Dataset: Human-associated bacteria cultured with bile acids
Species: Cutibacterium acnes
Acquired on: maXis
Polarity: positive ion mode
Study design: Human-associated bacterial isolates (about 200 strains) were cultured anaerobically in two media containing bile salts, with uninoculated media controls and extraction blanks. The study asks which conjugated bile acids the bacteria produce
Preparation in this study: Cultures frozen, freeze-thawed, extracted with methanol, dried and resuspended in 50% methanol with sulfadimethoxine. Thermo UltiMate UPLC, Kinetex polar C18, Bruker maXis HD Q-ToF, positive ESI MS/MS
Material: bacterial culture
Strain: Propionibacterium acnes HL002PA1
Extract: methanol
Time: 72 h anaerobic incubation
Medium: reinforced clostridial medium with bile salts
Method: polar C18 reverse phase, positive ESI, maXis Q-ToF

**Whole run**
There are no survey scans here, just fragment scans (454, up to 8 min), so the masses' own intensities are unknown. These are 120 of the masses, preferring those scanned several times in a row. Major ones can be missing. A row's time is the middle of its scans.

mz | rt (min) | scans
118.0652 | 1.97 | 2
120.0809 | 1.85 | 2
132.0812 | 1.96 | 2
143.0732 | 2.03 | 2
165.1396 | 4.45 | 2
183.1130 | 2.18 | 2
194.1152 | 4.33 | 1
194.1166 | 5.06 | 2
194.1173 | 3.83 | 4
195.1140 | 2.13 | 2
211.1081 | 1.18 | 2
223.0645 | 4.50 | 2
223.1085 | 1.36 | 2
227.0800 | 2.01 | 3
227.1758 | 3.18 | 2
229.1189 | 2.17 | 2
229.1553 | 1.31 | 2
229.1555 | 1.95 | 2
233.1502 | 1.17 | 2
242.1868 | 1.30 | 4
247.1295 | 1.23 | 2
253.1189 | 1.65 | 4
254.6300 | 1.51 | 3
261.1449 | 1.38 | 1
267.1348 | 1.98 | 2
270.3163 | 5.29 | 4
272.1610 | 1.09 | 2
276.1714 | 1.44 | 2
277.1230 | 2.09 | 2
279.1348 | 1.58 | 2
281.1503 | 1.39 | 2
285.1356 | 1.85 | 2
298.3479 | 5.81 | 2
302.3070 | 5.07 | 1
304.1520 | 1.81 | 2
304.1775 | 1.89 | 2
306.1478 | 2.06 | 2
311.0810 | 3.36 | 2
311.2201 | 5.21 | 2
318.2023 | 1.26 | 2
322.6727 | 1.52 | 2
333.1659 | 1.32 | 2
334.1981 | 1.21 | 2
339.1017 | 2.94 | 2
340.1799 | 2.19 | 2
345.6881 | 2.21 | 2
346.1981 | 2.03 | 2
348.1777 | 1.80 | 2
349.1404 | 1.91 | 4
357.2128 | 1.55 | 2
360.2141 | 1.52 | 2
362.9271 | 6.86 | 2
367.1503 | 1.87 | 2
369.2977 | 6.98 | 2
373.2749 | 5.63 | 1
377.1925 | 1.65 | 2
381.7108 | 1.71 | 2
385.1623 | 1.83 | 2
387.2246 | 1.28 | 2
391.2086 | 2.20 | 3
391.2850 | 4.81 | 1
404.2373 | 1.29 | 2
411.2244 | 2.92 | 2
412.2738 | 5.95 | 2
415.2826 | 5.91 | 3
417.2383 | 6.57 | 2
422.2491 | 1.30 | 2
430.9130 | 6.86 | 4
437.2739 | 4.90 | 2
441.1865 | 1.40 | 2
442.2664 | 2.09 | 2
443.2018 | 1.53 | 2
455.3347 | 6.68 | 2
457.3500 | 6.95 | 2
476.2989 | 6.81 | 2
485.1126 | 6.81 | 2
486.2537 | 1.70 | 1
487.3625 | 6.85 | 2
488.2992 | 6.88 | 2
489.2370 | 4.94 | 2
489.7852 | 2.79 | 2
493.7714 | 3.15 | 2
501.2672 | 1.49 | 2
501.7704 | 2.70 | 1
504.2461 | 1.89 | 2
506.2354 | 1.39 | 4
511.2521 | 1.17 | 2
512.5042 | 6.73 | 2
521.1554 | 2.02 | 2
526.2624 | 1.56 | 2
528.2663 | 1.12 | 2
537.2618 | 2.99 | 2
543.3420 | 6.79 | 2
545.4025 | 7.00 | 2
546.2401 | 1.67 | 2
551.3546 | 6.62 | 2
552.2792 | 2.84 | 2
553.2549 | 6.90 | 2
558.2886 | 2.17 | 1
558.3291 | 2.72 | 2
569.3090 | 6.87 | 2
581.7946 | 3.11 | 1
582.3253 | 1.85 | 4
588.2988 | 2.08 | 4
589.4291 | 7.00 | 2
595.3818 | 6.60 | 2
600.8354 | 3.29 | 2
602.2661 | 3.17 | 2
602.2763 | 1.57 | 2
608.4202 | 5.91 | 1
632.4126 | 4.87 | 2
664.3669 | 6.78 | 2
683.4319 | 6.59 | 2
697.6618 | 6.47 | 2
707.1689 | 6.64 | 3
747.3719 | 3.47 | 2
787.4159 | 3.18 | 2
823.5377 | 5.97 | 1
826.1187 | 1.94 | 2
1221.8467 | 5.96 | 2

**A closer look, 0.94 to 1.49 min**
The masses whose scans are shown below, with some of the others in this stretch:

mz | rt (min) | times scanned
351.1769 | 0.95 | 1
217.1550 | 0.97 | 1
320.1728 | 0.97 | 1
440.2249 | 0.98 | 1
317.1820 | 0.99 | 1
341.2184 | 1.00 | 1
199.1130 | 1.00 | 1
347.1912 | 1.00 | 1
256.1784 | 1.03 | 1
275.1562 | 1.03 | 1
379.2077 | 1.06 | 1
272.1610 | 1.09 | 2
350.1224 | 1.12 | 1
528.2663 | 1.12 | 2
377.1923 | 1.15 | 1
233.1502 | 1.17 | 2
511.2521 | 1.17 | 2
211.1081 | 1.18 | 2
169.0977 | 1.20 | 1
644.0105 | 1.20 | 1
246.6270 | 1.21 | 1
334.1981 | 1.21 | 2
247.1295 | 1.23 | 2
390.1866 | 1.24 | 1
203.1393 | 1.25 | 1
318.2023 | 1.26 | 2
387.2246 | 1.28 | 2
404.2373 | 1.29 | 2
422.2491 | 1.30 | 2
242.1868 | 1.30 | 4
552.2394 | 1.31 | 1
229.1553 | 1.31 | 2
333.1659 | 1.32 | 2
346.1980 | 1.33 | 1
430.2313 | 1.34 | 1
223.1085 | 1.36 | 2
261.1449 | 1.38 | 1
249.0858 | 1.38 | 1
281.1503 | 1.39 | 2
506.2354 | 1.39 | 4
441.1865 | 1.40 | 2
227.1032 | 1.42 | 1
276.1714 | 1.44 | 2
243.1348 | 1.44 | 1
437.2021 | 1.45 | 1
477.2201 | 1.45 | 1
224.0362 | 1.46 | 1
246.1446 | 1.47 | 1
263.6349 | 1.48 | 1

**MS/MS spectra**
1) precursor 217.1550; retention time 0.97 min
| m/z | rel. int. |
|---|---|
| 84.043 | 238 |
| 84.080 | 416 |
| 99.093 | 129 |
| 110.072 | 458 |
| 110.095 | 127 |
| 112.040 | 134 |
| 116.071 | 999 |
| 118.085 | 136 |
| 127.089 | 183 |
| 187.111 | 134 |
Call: Best ion formula, uncertain: C10H21N2O3+.
Peak formulas, by exact mass: 118.085 = C5H12NO2+ | 116.071 = C5H10NO2+ | 112.040 = C5H6NO2+

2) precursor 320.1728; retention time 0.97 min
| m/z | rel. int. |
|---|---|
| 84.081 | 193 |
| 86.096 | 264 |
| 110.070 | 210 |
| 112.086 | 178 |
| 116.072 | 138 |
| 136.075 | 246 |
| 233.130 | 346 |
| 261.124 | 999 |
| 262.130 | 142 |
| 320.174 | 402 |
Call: Tentatively N=C(N)NCCCC1NC(=O)C(Cc2ccc(O)cc2)NC1=O or a related isomer (C15H21N5O3, [M+H]+).
Peak formulas, by exact mass: 320.174 = precursor | 261.124 = C14H17N2O3+ | 233.130 = C13H17N2O2+ | 136.075 = C8H10NO+ | 86.096 = C5H12N+ | 84.081 = C5H10N+

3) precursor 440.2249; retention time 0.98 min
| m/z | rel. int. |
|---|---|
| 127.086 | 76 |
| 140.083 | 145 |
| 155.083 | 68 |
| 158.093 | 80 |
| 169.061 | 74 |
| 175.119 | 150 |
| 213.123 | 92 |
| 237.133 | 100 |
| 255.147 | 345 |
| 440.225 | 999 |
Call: C18H30N7O6+; most likely C18H29N7O6 as [M+H]+. No structure assigned. Likely class: Polypeptides.
Chance of each structure for C18H29N7O6 [M+H]+: N=C(N)NCCCC(NC(=O)C1CCCN1C(=O)CNC(=O)C1CCC(=O)N1)C(=O)O (in silico) 16% | none of these 84%
Peak formulas, by exact mass: 440.225 = precursor | 213.123 = C10H17N2O3+ | 175.119 = C6H15N4O2+ | 169.061 = C7H9N2O3+ | 158.093 = C6H12N3O2+ | 127.086 = C6H11N2O+

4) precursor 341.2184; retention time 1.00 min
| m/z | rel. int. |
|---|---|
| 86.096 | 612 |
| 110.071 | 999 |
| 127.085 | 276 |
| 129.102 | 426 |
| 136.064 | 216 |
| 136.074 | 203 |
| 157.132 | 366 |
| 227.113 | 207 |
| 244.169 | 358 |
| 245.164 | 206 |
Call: C16H29N4O4+; most likely C16H28N4O4 as [M+H]+. No structure assigned. This scan alone may not settle the call.
Chance of each structure for C16H28N4O4 [M+H]+: prolylprolyllysine, NCCCCC(NC(=O)C1CCCN1C(=O)C1CCCN1)C(=O)O 16% | Lys-Pro-Pro, NCCCCC(N)C(=O)N1CCCC1C(=O)N1CCCC1C(=O)O 4% | none of these 80%
Peak formulas, by exact mass: 245.164 = C15H21N2O+ | 244.169 = C14H20N4+• | 227.113 = C9H15N4O3+ | 136.064 = C7H8N2O+• | 129.102 = C6H13N2O+ | 110.071 = C5H8N3+ | 86.096 = C5H12N+

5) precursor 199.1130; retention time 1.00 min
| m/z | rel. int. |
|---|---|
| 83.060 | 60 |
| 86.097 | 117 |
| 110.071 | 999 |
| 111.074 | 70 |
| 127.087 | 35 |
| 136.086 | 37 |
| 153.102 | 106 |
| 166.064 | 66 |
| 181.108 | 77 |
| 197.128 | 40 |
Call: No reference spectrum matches. No formula scored well.

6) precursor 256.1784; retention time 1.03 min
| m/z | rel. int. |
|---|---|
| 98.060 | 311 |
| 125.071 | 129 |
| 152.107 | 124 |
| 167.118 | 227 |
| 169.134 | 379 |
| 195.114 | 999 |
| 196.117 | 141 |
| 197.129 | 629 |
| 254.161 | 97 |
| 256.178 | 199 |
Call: Best ion formula, uncertain: C11H22N5O2+. Likely class: Carboxylic acids and derivatives.
Chance of each structure for C11H21N5O2 [M+H]+: CC(C)C1NC(=O)C(CCCNC(=N)N)NC1=O (in silico) 16% | none of these 84%
Peak formulas, by exact mass: 256.178 = precursor | 197.129 = C10H17N2O2+ | 195.114 = C10H15N2O2+ | 169.134 = C9H17N2O+ | 167.118 = C9H15N2O+ | 152.107 = C9H14NO+ | 125.071 = C6H9N2O+ | 98.060 = C5H8NO+

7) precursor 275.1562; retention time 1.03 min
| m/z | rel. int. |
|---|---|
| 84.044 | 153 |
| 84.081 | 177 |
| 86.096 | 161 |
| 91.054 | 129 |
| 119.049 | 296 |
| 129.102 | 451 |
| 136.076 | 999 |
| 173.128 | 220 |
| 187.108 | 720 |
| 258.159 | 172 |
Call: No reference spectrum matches. No formula scored well. By mass alone: 91.054 C7H7+, 86.096 C5H12N+, 84.081 C5H10N+. Often a marker: 86.096 (leucine or isoleucine immonium), 84.081 (lysine or pipecolate immonium); isomers are possible.

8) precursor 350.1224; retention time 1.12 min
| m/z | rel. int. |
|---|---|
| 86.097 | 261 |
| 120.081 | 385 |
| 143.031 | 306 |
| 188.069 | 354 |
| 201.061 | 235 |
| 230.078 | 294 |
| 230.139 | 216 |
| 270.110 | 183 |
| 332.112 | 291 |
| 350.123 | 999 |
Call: Best ion formula, uncertain: C15H21NNaO7+. This scan alone may not settle the call.
Peak formulas, by exact mass: 350.123 = precursor | 270.110 = C14H17NNaO3+ | 230.139 = C11H20NO4+ | 230.078 = C11H13NNaO3+ | 188.069 = C9H11NNaO2+ | 143.031 = C4H8NaO4+ | 120.081 = C8H10N+ | 86.097 = C5H12N+

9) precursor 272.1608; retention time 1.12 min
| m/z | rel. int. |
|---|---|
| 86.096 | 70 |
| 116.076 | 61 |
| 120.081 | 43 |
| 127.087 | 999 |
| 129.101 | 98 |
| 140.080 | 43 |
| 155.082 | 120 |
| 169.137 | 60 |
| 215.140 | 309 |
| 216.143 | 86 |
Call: Tentatively Gly-Pro-Val, CC(C)C(NC(=O)C1CCCN1C(=O)CN)C(=O)O or a related isomer (C12H21N3O4, [M+H]+).
Peak formulas, by exact mass: 215.140 = C10H19N2O3+ | 155.082 = C7H11N2O2+ | 127.087 = C6H11N2O+ | 120.081 = C8H10N+ | 86.096 = C5H12N+

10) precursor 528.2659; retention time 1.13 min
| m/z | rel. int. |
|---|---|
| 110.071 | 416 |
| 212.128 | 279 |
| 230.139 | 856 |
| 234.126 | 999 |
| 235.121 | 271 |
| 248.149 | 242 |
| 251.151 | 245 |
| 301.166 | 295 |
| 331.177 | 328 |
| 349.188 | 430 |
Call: C23H38N5O9+; most likely C23H37N5O9 as [M+H]+. No structure assigned.
Chance of each structure for C23H37N5O9 [M+H]+: CC(C)CC(NCC(=O)C(O)C(O)C(O)CO)C(=O)NC(Cc1cnc[nH]1)C(=O)N1CCCC1C(=O)O (in silico) 17% | CCC(C)C(NCC(=O)C(O)C(O)C(O)CO)C(=O)NC(Cc1cnc[nH]1)C(=O)N1CCCC1C(=O)O (in silico) 3% | none of these 80%
Peak formulas, by exact mass: 349.188 = C17H25N4O4+ | 331.177 = C17H23N4O3+ | 235.121 = C13H17NO3+• | 234.126 = C14H18O3+• | 230.139 = C11H20NO4+ | 212.128 = C11H18NO3+ | 110.071 = C5H8N3+

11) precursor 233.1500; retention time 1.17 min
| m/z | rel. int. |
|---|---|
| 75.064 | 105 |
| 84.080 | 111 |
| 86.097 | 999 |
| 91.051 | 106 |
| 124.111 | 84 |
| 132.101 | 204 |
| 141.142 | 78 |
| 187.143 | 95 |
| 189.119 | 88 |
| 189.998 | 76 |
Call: C10H21N2O4+; most likely C10H20N2O4 as [M+H]+. No structure assigned.
Peak formulas, by exact mass: 132.101 = C6H14NO2+ | 91.051 = C2H7N2O2+ | 86.097 = C5H12N+ | 84.080 = C5H10N+

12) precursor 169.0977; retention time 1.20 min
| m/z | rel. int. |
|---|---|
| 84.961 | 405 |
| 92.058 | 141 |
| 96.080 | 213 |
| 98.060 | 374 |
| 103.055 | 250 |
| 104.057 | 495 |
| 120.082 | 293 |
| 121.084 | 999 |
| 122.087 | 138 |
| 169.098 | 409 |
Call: Best ion formula, uncertain: C8H13N2O2+.

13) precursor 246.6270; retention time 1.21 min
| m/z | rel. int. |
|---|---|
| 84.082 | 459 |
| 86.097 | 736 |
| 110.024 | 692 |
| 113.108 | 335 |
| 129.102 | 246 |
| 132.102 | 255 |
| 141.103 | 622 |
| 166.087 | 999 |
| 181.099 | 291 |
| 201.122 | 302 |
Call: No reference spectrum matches. No formula scored well.

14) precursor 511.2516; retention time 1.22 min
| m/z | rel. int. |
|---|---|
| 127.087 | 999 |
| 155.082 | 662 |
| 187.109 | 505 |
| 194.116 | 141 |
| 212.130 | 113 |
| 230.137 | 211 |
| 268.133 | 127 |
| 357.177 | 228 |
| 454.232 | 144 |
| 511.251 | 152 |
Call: Tentatively CC(NC(=O)C1CCCN1C(=O)CNC(=O)C1CC(O)CN1C(=O)C1CCCN1C(=O)CN)C(=O)O or a related isomer (C22H34N6O8, [M+H]+). Likely class: Polypeptides.
Peak formulas, by exact mass: 511.251 = precursor | 357.177 = C15H25N4O6+ | 268.133 = C17H18NO2+ | 212.130 = C14H16N2+• | 155.082 = C7H11N2O2+ | 127.087 = C6H11N2O+

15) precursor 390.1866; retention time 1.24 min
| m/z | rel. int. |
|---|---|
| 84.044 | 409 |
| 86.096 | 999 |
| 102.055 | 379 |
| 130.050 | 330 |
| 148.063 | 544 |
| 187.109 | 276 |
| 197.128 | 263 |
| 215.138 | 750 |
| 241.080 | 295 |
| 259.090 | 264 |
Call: Tentatively Glu-Leu-Glu, CC(C)CC(NC(=O)C(N)CCC(=O)O)C(=O)NC(CCC(=O)O)C(=O)O or a related isomer (C16H27N3O8, [M+H]+). Likely class: Polypeptides.
Peak formulas, by exact mass: 215.138 = C10H19N2O3+ | 197.128 = C10H17N2O2+ | 148.063 = C8H8N2O+• | 130.050 = C5H8NO3+ | 102.055 = C4H8NO2+ | 86.096 = C5H12N+ | 84.044 = C4H6NO+

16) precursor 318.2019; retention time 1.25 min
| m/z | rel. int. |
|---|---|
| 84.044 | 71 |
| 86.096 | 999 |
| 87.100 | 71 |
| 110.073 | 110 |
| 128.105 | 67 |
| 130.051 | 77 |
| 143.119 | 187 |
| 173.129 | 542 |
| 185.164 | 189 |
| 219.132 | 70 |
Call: C14H28N3O5+; most likely C14H27N3O5 as [M+H]+. No structure assigned.
Chance of each structure for C14H27N3O5 [M+H]+: Val-Leu-Ser, CC(C)CC(NC(=O)C(N)C(C)C)C(=O)NC(CO)C(=O)O 7% | Leu-Ser-Val, CC(C)CC(N)C(=O)NC(CO)C(=O)NC(C(=O)O)C(C)C 4% | Ser-Leu-Val, CC(C)CC(NC(=O)C(N)CO)C(=O)NC(C(=O)O)C(C)C 4% | Val-Ile-Ser, CCC(C)C(NC(=O)C(N)C(C)C)C(=O)NC(CO)C(=O)O 3% | none of these 82%
Peak formulas, by exact mass: 185.164 = C10H21N2O+ | 173.129 = C8H17N2O2+ | 86.096 = C5H12N+ | 84.044 = C4H6NO+

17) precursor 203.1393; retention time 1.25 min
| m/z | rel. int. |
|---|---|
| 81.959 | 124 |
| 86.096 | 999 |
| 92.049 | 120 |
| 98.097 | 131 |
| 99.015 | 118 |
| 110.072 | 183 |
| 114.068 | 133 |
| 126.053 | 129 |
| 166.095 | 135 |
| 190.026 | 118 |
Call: Best ion formula, uncertain: C9H19N2O3+.
Peak formulas, by exact mass: 98.097 = C6H12N+ | 92.049 = C6H6N+ | 86.096 = C5H12N+

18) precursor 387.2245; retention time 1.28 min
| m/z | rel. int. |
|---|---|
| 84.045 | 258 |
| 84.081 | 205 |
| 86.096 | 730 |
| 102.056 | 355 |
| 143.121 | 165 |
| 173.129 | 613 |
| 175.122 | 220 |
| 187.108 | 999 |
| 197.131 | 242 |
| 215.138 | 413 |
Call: Best ion formula, uncertain: C17H31N4O6+.
Peak formulas, by exact mass: 215.138 = C10H19N2O3+ | 187.108 = C8H15N2O3+ | 175.122 = C11H15N2+ | 173.129 = C8H17N2O2+ | 102.056 = C4H8NO2+ | 86.096 = C5H12N+ | 84.081 = C5H10N+ | 84.045 = C4H6NO+

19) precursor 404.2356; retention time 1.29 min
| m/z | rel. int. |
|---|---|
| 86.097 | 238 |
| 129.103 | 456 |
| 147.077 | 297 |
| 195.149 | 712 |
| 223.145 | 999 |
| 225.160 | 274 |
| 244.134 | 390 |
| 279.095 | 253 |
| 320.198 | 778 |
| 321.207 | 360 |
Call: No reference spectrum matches. No formula scored well. By mass alone: 86.097 C5H12N+. Often a marker: 86.097 (leucine or isoleucine immonium); isomers are possible.

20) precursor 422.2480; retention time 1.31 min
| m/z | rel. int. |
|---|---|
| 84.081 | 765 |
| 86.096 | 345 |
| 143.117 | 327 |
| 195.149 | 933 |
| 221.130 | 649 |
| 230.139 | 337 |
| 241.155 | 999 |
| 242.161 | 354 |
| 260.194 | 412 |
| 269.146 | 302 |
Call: Best ion formula, uncertain: C18H36N3O8+. This scan alone may not settle the call.
Peak formulas, by exact mass: 241.155 = C12H21N2O3+ | 230.139 = C11H20NO4+ | 195.149 = C11H19N2O+ | 143.117 = C7H15N2O+ | 86.096 = C5H12N+ | 84.081 = C5H10N+

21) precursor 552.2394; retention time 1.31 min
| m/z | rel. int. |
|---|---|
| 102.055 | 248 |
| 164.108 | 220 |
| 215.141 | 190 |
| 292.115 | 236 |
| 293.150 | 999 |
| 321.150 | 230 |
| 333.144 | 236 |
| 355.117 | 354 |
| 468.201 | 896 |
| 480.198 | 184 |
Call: C22H38N3O13+; most likely C22H37N3O13 as [M+H]+. No structure assigned. This scan alone may not settle the call.
Peak formulas, by exact mass: 480.198 = C22H30N3O9+ | 293.150 = C15H21N2O4+ | 215.141 = C13H17N3+• | 164.108 = C10H14NO+ | 102.055 = C4H8NO2+

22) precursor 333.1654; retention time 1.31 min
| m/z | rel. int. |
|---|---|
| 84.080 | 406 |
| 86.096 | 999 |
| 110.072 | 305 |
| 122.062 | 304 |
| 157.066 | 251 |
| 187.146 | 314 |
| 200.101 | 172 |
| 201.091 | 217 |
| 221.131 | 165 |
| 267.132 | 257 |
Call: Best ion formula, uncertain: C14H25N2O7+. Another ion of the same compound would help confirm this.

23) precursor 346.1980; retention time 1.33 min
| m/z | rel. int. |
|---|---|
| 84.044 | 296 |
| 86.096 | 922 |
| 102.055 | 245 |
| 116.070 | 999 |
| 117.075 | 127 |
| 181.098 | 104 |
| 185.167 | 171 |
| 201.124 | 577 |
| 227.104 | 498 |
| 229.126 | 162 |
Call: C15H28N3O6+; most likely C15H27N3O6 as [M+H]+. No structure assigned.
Peak formulas, by exact mass: 227.104 = C13H13N3O+• | 201.124 = C9H17N2O3+ | 181.098 = C9H13N2O2+ | 116.070 = C5H10NO2+ | 102.055 = C4H8NO2+ | 86.096 = C5H12N+ | 84.044 = C4H6NO+

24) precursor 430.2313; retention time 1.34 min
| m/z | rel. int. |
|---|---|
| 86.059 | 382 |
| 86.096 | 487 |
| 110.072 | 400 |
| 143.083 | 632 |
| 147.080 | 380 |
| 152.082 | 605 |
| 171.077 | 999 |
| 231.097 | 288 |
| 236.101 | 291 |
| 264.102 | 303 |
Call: C18H32N5O7+; most likely C18H31N5O7 as [M+H]+. No structure assigned. This scan alone may not settle the call.
Peak formulas, by exact mass: 231.097 = C9H15N2O5+ | 171.077 = C7H11N2O3+ | 152.082 = C7H10N3O+ | 147.080 = C10H11O+ | 110.072 = C5H8N3+ | 86.096 = C5H12N+

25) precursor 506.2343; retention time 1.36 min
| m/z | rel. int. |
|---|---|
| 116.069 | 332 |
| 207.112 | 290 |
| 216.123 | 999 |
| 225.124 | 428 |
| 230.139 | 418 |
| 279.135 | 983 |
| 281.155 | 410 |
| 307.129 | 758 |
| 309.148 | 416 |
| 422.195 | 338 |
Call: Best ion formula, uncertain: C21H36N3O11+. This scan alone may not settle the call.
Chance of each structure for C21H35N3O11 [M+H]+: CC(C)C(NCC(=O)C(O)C(O)C(O)CO)C(=O)NC(CCC(=O)O)C(=O)N1CCCC1C(=O)O (in silico) 10% | none of these 90%
Peak formulas, by exact mass: 309.148 = C20H21O3+ | 281.155 = C19H21O2+ | 279.135 = C14H19N2O4+ | 230.139 = C11H20NO4+ | 225.124 = C11H17N2O3+ | 216.123 = C10H18NO4+ | 207.112 = C11H15N2O2+

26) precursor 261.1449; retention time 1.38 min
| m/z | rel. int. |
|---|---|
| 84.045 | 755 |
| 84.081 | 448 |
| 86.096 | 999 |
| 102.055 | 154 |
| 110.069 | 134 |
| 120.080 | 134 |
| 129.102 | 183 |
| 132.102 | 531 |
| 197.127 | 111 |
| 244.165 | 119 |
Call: C11H21N2O5+; most likely C11H20N2O5 as [M+H]+. No structure assigned. Likely class: Carboxylic acids and derivatives.
Chance of each structure for C11H20N2O5 [M+H]+: Glu-Leu, CC(C)CC(NC(=O)C(N)CCC(=O)O)C(=O)O 21% | gamma-Glu-Ile, CCC(C)C(NC(=O)CCC(N)C(=O)O)C(=O)O 11% | 2-[(2-amino-4-carboxybutanoyl)amino]hexanoic acid, CCCCC(NC(=O)C(N)CCC(=O)O)C(=O)O 6% | 2-[[(4S)-4-amino-4-carboxybutanoyl]amino]hexanoic acid, CCCCC(NC(=O)CCC(N)C(=O)O)C(=O)O 4% | gamma-Glutamylleucine, CC(C)CC(NC(=O)CCC(N)C(=O)O)C(=O)O 4% | none of these 54%
Peak formulas, by exact mass: 197.127 = C10H17N2O2+ | 132.102 = C6H14NO2+ | 129.102 = C6H13N2O+ | 120.080 = C8H10N+ | 102.055 = C4H8NO2+ | 86.096 = C5H12N+ | 84.081 = C5H10N+ | 84.045 = C4H6NO+

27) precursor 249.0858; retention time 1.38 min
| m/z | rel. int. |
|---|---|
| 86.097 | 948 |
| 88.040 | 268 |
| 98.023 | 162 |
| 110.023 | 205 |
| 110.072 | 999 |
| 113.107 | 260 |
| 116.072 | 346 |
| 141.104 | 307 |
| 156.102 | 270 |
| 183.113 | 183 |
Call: Best ion formula, uncertain: C10H14N2NaO4+. This scan alone may not settle the call.

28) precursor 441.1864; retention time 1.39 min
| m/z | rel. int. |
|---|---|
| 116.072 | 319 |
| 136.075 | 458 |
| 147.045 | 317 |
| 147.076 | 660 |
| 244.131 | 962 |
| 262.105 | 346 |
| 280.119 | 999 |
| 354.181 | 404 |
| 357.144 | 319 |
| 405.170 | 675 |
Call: C20H29N2O9+; most likely C20H28N2O9 as [M+H]+. No structure assigned. Likely class: Carboxylic acids and derivatives. This scan alone may not settle the call.
Chance of each structure for C20H28N2O9 [M+H]+: O=C(CNC(Cc1ccc(O)cc1)C(=O)N1CCCC1C(=O)O)C(O)C(O)C(O)CO (in silico) 6% | O=C(O)C1CCCN1C(=O)C(Cc1ccc(O)cc1)NCC1(O)OC(CO)C(O)C1O (in silico) 5% | none of these 89%
Peak formulas, by exact mass: 357.144 = C19H21N2O5+ | 354.181 = C17H26N2O6+• | 280.119 = C14H18NO5+ | 147.076 = C5H11N2O3+ | 147.045 = C9H7O2+ | 136.075 = C8H10NO+

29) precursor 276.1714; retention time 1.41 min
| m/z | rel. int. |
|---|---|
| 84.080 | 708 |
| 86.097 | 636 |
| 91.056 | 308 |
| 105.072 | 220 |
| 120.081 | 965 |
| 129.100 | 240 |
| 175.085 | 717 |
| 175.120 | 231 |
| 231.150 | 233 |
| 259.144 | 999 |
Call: C15H22N3O2+; most likely C15H21N3O2 as [M+H]+. No structure assigned.
Chance of each structure: 3-(4-aminobutyl)-6-benzylpiperazine-2,5-dione, NCCCCC1NC(=O)C(Cc2ccccc2)NC1=O as [M+H]+ 7% | Lysylphenylalanine, NCCCCC(N)C(=O)NC(Cc1ccccc1)C(=O)O as [M+H-H2O]+ 3% | none of these 90%
Peak formulas, by exact mass: 259.144 = C15H19N2O2+ | 231.150 = C14H19N2O+ | 120.081 = C8H10N+ | 86.097 = C5H12N+ | 84.080 = C5H10N+

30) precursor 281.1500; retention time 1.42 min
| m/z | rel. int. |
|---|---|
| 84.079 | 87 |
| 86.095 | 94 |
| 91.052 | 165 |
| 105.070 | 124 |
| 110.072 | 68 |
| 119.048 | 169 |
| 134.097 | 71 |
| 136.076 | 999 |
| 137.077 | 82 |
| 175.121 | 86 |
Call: Tentatively Tyrosyl-Valine, CC(C)C(NC(=O)C(N)Cc1ccc(O)cc1)C(=O)O or a related isomer (C14H20N2O4, [M+H]+). Likely class: Carboxylic acids and derivatives.
Peak formulas, by exact mass: 136.076 = C8H10NO+ | 134.097 = C9H12N+ | 119.048 = C8H7O+ | 105.070 = C8H9+

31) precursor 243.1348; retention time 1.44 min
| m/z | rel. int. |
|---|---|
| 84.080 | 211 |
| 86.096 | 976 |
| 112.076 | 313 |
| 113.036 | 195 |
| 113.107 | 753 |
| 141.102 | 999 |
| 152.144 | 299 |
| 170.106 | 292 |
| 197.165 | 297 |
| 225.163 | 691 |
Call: C11H19N2O4+; most likely C11H18N2O4 as [M+H]+. No structure assigned.
Peak formulas, by exact mass: 152.144 = C10H18N+ | 141.102 = C7H13N2O+ | 113.107 = C6H13N2+ | 112.076 = C6H10NO+ | 86.096 = C5H12N+ | 84.080 = C5H10N+

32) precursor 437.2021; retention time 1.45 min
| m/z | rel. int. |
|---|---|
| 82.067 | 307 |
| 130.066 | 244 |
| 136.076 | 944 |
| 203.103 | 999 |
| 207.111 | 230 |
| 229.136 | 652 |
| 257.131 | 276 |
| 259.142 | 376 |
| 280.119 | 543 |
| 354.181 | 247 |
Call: Best ion formula, uncertain: C20H29N4O7+. This scan alone may not settle the call.
Peak formulas, by exact mass: 280.119 = C14H18NO5+ | 203.103 = C8H15N2O4+ | 136.076 = C8H10NO+

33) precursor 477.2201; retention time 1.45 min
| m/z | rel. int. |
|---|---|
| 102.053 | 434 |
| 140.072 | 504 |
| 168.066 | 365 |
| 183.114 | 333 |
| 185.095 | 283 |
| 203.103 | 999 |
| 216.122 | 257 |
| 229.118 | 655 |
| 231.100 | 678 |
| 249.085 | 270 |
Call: C19H33N4O10+; most likely C19H32N4O10 as [M+H]+. No structure assigned. This scan alone may not settle the call.
Peak formulas, by exact mass: 231.100 = C12H13N3O2+• | 229.118 = C10H17N2O4+ | 203.103 = C8H15N2O4+ | 185.095 = C13H13O+ | 183.114 = C9H15N2O2+ | 168.066 = C8H10NO3+

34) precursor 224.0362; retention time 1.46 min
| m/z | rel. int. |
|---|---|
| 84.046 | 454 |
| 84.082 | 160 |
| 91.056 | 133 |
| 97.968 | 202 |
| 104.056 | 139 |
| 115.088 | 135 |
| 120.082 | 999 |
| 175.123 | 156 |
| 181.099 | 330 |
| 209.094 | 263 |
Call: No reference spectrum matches. No formula scored well.

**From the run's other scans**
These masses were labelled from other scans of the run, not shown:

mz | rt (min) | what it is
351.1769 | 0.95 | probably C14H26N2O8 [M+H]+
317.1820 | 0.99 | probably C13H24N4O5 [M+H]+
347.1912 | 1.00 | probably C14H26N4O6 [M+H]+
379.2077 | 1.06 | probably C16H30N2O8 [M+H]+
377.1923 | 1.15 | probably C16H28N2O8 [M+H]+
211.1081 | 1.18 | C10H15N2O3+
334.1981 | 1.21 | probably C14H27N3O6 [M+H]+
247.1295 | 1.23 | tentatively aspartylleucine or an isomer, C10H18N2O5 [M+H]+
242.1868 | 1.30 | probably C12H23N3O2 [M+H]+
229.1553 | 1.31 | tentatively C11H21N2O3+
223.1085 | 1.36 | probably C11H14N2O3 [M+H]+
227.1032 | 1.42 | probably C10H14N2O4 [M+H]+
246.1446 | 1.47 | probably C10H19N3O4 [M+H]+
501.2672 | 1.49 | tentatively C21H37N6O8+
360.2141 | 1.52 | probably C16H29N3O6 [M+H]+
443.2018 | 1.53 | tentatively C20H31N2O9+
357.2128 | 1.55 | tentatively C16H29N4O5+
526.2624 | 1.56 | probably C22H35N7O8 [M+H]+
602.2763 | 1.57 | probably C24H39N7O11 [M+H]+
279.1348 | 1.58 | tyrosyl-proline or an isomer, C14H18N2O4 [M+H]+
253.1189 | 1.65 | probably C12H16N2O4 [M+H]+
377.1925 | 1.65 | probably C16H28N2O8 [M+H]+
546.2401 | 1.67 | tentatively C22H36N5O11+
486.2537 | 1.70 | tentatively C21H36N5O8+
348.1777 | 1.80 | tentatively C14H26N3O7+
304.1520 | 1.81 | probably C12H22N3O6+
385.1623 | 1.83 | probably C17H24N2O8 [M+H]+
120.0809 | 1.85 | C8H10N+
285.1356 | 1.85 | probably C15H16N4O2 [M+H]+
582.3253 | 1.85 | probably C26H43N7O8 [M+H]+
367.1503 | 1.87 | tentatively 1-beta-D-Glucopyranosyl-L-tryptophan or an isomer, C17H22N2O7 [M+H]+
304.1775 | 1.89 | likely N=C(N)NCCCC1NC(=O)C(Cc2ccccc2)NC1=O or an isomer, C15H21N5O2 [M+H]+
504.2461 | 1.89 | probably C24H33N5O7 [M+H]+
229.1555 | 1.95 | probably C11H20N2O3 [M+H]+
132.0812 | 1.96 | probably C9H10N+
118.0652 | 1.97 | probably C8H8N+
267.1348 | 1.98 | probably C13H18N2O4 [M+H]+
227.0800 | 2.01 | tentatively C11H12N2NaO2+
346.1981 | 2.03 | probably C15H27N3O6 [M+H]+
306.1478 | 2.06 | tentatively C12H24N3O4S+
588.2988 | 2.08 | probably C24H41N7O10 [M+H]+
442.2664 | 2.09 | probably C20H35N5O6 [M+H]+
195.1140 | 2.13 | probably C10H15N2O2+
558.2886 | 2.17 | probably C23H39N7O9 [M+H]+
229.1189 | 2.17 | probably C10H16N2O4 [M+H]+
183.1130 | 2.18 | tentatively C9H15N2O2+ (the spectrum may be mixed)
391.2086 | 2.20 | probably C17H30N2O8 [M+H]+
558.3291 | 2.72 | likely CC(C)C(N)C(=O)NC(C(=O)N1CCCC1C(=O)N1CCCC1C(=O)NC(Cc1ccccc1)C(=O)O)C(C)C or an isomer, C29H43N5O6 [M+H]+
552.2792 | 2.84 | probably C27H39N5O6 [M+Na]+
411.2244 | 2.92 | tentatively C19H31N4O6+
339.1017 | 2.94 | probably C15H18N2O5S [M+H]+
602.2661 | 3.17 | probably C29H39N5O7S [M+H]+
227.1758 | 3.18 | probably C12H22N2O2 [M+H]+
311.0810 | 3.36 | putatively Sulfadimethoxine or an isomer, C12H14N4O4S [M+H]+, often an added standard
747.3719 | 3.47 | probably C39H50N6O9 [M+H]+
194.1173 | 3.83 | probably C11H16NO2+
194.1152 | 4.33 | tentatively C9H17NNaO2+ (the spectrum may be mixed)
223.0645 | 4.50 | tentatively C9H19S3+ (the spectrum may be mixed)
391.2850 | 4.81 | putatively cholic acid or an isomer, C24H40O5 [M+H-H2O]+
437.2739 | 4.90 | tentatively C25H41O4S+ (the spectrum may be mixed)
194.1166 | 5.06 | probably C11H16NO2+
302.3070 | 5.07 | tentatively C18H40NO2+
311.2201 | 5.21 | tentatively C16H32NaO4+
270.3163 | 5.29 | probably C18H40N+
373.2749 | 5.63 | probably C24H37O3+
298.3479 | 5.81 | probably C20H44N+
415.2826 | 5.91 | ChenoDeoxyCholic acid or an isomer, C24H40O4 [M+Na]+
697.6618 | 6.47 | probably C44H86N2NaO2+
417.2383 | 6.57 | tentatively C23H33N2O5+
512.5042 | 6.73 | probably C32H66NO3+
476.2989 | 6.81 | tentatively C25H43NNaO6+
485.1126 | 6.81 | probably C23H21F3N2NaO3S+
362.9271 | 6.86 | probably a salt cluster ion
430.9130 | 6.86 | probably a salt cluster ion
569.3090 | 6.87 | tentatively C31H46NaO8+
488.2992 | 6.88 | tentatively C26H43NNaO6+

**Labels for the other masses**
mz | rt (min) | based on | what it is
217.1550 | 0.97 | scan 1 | tentatively C10H21N2O3+
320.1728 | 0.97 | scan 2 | tentatively N=C(N)NCCCC1NC(=O)C(Cc2ccc(O)cc2)NC1=O or an isomer, C15H21N5O3 [M+H]+
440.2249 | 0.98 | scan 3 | probably C18H29N7O6 [M+H]+
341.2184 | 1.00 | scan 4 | probably C16H28N4O4 [M+H]+
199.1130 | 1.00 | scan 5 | unknown
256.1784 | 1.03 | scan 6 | tentatively C11H22N5O2+
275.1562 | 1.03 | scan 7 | unknown
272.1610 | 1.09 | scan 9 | tentatively Gly-Pro-Val or an isomer, C12H21N3O4 [M+H]+
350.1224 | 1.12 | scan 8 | tentatively C15H21NNaO7+
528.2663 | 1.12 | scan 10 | probably C23H37N5O9 [M+H]+
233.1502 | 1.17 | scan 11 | probably C10H20N2O4 [M+H]+
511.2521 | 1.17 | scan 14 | tentatively CC(NC(=O)C1CCCN1C(=O)CNC(=O)C1CC(O)CN1C(=O)C1CCCN1C(=O)CN)C(=O)O or an isomer, C22H34N6O8 [M+H]+
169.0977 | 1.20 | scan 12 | tentatively C8H13N2O2+
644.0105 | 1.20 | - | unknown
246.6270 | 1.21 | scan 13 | unknown
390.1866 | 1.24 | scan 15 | tentatively Glu-Leu-Glu or an isomer, C16H27N3O8 [M+H]+
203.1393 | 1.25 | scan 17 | tentatively C9H19N2O3+
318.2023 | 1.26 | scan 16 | probably C14H27N3O5 [M+H]+
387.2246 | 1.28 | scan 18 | tentatively C17H31N4O6+
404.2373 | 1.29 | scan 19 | unknown
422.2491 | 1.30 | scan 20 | tentatively C18H36N3O8+
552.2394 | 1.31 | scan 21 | probably C22H37N3O13 [M+H]+
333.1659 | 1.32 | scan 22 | tentatively C14H25N2O7+
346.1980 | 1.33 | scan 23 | probably C15H27N3O6 [M+H]+
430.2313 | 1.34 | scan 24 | probably C18H31N5O7 [M+H]+
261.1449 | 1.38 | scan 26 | probably C11H20N2O5 [M+H]+
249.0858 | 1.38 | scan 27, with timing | probably [M+Na]+ of the molecule that gives 227.1032 (C10H14N2O4)
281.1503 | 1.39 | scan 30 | tentatively Tyrosyl-Valine or an isomer, C14H20N2O4 [M+H]+
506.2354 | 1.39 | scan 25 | tentatively C21H36N3O11+
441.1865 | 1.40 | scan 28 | probably C20H28N2O9 [M+H]+
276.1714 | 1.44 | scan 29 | probably C15H21N3O2 [M+H]+
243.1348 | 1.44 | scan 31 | probably C11H18N2O4 [M+H]+
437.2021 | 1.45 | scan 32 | tentatively C20H29N4O7+
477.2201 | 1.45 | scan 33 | probably C19H32N4O10 [M+H]+
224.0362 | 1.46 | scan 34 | unknown
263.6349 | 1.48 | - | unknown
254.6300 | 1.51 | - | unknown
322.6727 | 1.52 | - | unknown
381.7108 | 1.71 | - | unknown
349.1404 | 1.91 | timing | probably [M+H-H2O]+ of the molecule that gives 367.1503 (tentatively 1-beta-D-Glucopyranosyl-L-tryptophan or an isomer)
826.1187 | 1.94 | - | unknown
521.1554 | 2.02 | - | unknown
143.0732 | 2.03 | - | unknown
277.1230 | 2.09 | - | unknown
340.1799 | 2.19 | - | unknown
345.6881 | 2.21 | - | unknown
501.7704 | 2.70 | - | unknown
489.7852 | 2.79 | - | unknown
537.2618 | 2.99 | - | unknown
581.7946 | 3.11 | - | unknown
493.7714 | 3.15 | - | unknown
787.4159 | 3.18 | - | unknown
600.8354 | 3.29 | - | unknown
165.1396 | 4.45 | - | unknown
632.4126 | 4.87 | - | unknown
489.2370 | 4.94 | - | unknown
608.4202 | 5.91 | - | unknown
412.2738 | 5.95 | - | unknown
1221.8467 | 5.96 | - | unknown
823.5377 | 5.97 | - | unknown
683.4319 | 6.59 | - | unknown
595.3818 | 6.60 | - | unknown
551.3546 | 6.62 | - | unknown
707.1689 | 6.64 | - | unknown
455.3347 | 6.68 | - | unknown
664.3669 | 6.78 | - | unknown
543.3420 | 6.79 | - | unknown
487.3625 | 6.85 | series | likely an ethoxylated polymer, in a series 44.026 Da apart in neutral mass
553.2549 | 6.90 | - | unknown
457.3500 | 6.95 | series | likely an ethoxylated polymer, in a series 44.026 Da apart in neutral mass
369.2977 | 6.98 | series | likely an ethoxylated polymer, in a series 44.026 Da apart in neutral mass
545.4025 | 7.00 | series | likely an ethoxylated polymer, in a series 44.026 Da apart in neutral mass
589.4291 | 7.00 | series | likely an ethoxylated polymer, in a series 44.026 Da apart in neutral mass

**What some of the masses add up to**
- At 1.42 min, 2 masses probably come from one molecule, C10H14N2O4: 227.1032 [M+H]+ and 249.0858 [M+Na]+.
- At 1.87 min, 2 masses probably come from one molecule, tentatively 1-beta-D-Glucopyranosyl-L-tryptophan or an isomer (C17H22N2O7): 367.1503 [M+H]+ and 349.1404 [M+H-H2O]+.